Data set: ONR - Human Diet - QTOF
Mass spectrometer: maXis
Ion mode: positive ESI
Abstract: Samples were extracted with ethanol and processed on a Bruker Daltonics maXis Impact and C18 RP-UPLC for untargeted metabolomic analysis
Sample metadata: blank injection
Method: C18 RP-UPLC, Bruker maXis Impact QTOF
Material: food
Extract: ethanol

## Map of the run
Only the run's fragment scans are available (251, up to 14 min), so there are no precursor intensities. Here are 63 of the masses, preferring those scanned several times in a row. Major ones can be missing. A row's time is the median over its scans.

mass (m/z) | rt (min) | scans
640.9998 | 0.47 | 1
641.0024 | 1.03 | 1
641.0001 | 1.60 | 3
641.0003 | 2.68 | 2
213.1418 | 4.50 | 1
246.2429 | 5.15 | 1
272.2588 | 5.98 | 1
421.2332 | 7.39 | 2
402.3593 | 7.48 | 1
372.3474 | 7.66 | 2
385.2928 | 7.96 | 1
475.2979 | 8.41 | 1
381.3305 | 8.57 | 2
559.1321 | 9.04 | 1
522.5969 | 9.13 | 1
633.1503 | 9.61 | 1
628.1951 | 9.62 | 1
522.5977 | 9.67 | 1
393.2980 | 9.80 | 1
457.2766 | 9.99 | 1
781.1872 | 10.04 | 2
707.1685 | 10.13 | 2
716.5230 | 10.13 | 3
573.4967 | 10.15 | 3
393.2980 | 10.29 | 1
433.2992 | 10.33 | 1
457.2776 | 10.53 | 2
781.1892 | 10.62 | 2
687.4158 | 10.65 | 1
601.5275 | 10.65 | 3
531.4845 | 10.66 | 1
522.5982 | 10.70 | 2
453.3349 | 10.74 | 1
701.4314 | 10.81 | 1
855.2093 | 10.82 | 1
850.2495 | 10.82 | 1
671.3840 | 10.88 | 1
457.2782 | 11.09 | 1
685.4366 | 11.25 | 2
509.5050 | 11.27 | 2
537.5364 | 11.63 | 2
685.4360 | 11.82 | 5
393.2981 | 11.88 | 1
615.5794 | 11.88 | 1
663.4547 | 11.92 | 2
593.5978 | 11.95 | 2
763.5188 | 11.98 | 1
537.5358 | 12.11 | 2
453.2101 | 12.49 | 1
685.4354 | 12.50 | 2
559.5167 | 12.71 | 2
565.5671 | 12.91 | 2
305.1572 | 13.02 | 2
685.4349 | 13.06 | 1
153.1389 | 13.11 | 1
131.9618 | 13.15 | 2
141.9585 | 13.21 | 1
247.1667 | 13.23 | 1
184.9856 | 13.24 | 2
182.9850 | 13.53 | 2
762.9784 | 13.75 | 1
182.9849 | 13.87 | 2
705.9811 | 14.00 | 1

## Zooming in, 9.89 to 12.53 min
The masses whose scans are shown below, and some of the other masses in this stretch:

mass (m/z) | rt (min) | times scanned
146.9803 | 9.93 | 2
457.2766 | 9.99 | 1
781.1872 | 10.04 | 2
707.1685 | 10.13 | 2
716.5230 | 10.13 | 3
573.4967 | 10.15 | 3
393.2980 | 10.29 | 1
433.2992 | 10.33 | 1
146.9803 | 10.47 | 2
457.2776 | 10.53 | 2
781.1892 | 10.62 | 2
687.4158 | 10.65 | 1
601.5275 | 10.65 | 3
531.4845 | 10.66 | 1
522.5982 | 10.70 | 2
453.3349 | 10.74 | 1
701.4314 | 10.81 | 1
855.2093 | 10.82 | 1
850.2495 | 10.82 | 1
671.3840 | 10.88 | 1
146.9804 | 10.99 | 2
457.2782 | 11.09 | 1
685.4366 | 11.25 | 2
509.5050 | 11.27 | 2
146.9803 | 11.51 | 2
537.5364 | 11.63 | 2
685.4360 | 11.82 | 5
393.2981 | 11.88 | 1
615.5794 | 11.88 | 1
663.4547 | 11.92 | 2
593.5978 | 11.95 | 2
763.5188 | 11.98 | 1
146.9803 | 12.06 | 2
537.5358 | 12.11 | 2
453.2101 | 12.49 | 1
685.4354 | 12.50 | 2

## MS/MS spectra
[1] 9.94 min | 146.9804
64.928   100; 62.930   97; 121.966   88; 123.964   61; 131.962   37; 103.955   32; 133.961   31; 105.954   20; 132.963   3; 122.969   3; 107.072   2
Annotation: Reads as inorganic or metal-containing ion. (p = 0.80)

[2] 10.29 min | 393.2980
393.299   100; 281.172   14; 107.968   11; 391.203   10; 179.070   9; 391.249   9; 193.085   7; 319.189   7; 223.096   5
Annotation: [M+Na]+ of C22H42O4; best candidate, uncertain: Di(2-ethylhexyl) adipate, CCCCC(CC)COC(=O)CCCCC(=O)OCC(CC)CCCC.

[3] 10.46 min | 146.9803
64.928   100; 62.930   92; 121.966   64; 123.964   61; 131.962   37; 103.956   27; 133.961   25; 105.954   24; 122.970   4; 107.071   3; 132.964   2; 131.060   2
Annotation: Reads as inorganic or metal-containing ion. (p = 0.80)

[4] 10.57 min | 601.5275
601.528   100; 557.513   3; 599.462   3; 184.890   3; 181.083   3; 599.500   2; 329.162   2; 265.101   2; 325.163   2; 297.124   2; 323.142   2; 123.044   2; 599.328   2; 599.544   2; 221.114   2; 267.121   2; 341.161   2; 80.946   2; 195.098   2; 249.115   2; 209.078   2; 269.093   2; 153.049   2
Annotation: Tentative composition C36H70N2NaO3+. Another ion of the same compound would help confirm this.

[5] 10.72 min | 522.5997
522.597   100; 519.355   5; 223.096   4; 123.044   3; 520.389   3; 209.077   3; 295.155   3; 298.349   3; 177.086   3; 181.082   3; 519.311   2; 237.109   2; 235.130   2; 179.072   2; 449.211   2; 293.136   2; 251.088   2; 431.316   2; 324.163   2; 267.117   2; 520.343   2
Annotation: Tentative composition C36H76N+. A better scan would help confirm this.

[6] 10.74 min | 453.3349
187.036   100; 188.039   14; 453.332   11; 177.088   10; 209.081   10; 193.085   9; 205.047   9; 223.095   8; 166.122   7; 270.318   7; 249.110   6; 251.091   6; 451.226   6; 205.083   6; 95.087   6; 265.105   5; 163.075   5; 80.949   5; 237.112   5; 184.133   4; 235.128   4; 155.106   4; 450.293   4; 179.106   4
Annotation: Tentative composition C28H46NaO3+. Another ion of the same compound would help confirm this. (p = 0.69).
Peak formulas, by exact mass:
  453.332 precursor
  205.083 C10H14NaO3+
  187.036 C9H8NaO3+
  179.106 C11H15O2+
  177.088 C9H14NaO2+
  163.075 C10H11O2+
  155.106 C9H15O2+

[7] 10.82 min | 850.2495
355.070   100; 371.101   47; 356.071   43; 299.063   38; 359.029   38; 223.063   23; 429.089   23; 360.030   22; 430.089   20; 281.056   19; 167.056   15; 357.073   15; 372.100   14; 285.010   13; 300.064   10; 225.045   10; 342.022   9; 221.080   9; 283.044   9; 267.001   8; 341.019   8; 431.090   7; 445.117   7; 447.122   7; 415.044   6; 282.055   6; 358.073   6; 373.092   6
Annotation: Reads as siloxane background ion. (p = 0.95)

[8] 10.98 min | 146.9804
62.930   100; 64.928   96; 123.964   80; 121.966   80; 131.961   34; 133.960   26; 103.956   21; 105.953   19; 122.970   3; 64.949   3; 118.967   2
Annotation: Reads as inorganic or metal-containing ion. (p = 0.80)

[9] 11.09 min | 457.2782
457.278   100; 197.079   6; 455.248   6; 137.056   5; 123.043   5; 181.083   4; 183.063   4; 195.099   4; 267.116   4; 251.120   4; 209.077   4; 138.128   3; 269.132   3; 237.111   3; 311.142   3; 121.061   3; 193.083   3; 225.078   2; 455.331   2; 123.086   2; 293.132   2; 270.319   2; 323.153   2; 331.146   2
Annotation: Tentative composition C22H42NaO8+. A better scan would help confirm this.

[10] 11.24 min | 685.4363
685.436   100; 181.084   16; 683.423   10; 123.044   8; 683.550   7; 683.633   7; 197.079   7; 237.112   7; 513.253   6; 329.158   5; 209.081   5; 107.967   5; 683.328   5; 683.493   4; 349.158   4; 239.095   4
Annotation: Tentative composition C42H63NaO4P+. Another ion of the same compound would help confirm this.

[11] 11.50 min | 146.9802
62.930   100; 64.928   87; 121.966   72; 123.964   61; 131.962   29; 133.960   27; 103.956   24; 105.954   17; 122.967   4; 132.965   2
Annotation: Reads as inorganic or metal-containing ion. (p = 0.80)

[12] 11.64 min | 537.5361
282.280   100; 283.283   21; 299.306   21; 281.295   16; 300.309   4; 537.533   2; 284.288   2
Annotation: [M+H]+ of C34H68N2O2; a weak lead is N-[2-(hexadecanoylamino)ethyl]hexadecanamide, CCCCCCCCCCCCCCCC(=O)NCCNC(=O)CCCCCCCCCCCCCCC or something close to it. (p = 0.68).
Peak formulas, by exact mass:
  537.533 precursor
  299.306 C18H39N2O+
  282.280 C18H36NO+
  281.295 C18H37N2+

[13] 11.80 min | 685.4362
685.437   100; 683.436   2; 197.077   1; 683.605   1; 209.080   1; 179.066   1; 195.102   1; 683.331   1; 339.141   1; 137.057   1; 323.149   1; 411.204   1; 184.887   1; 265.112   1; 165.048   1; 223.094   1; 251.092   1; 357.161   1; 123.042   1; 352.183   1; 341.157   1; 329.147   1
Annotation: Ion formula C42H63NaO4P+; adduct and structure open. Another ion of the same compound would help confirm this.

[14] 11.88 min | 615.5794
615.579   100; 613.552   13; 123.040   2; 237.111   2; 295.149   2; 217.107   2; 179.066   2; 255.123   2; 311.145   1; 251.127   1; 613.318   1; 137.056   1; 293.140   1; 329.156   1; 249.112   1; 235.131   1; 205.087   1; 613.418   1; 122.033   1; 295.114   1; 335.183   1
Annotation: Ion formula C38H76N2NaO2+; adduct and structure open. Another ion of the same compound would help confirm this.

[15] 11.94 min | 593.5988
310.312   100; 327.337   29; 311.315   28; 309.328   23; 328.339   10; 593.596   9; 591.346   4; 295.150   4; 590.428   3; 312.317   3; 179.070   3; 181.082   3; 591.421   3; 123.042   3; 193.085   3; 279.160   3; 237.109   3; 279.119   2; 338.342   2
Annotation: Tentative composition C38H77N2O2+. The call may need more than this one scan. (p = 0.72).
Peak formulas, by exact mass:
  593.596 precursor
  327.337 C20H43N2O+
  310.312 C20H40NO+
  309.328 C20H41N2+
Chance of each structure for C38H76N2O2 [M+H]+:
  CCCCCCCCCCCCCCCCCC(=O)NCCNC(=O)CCCCCCCCCCCCCCCCC 41%
  not listed 59%

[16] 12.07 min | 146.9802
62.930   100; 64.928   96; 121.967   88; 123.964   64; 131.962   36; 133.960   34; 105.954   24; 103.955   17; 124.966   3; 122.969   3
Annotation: Reads as inorganic or metal-containing ion. (p = 0.80)

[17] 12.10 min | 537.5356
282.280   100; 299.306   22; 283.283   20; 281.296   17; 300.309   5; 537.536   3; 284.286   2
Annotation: [M+H]+ of C34H68N2O2; a weak lead is N-[2-(hexadecanoylamino)ethyl]hexadecanamide, CCCCCCCCCCCCCCCC(=O)NCCNC(=O)CCCCCCCCCCCCCCC or something close to it. (p = 0.68). Class: Fatty Acyls.
Peak formulas, by exact mass:
  537.536 precursor
  299.306 C18H39N2O+
  282.280 C18H36NO+
  281.296 C18H37N2+

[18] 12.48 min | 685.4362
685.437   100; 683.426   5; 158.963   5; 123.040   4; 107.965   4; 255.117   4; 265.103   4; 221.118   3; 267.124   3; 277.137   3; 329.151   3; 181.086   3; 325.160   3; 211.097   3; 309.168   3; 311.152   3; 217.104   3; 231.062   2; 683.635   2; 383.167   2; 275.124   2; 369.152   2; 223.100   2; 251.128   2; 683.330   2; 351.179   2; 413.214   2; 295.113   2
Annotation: Reads as siloxane background ion. A better scan would help confirm this. (p = 0.93)

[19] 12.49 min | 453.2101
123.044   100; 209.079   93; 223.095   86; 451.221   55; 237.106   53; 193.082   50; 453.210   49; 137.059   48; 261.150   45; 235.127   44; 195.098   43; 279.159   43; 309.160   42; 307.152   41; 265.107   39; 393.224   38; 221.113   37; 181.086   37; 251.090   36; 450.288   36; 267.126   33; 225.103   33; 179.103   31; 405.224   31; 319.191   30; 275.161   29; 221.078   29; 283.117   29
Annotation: Tentative composition C21H34NaO9+. (p = 0.57).
Peak formulas, by exact mass:
  453.210 precursor
  319.191 C19H27O4+
  307.152 C15H24NaO5+ loss of C6H10O4
  283.117 C14H19O6+ loss of C7H15NaO3
  279.159 C16H23O4+ loss of C5H11NaO5
  275.161 C15H24NaO3+ loss of C6H10O6
  265.107 C14H17O5+
  261.150 C16H21O3+
  251.090 C11H16NaO5+
  223.095 C10H16NaO4+
  221.078 C10H14NaO4+
  209.079 C9H14NaO4+
  181.086 C10H13O3+
  179.103 C9H16NaO2+
  137.059 C8H9O2+
  123.044 C7H7O2+

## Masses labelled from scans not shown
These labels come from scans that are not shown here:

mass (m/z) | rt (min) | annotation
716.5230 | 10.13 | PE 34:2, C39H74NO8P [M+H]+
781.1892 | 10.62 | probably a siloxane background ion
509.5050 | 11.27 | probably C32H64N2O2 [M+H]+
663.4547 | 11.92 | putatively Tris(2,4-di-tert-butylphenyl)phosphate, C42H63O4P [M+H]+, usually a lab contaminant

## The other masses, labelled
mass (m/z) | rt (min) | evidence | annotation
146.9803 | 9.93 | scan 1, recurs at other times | probably an inorganic or metal-containing ion (perhaps background, or a peak's tail)
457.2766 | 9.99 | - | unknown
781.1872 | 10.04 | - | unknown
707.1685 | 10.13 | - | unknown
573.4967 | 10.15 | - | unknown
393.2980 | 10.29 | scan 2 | tentatively Di(2-ethylhexyl) adipate, C22H42O4 [M+Na]+, usually a lab contaminant
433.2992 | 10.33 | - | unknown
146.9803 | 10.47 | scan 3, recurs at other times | probably an inorganic or metal-containing ion (perhaps background, or a peak's tail)
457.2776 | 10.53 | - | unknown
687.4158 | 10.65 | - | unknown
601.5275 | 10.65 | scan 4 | tentatively C36H70N2NaO3+
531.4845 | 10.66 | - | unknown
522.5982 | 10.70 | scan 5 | tentatively C36H76N+
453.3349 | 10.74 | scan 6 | tentatively C28H46NaO3+
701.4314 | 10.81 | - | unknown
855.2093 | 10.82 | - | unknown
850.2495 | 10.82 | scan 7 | probably a siloxane background ion
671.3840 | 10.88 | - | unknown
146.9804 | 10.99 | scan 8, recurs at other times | probably an inorganic or metal-containing ion (perhaps background, or a peak's tail)
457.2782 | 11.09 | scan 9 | tentatively C22H42NaO8+
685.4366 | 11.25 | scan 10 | tentatively C42H63NaO4P+
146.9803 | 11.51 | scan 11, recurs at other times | probably an inorganic or metal-containing ion (perhaps background, or a peak's tail)
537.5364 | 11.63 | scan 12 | tentatively N-[2-(hexadecanoylamino)ethyl]hexadecanamide or an isomer, C34H68N2O2 [M+H]+, usually a lab contaminant
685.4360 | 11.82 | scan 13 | probably C42H63NaO4P+
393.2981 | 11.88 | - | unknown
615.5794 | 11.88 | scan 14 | probably C38H76N2NaO2+
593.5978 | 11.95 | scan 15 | tentatively C38H77N2O2+
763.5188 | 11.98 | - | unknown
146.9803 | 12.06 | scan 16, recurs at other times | probably an inorganic or metal-containing ion (perhaps background, or a peak's tail)
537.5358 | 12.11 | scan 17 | tentatively N-[2-(hexadecanoylamino)ethyl]hexadecanamide or an isomer, C34H68N2O2 [M+H]+, usually a lab contaminant
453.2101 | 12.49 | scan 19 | tentatively C21H34NaO9+
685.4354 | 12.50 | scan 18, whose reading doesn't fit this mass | unknown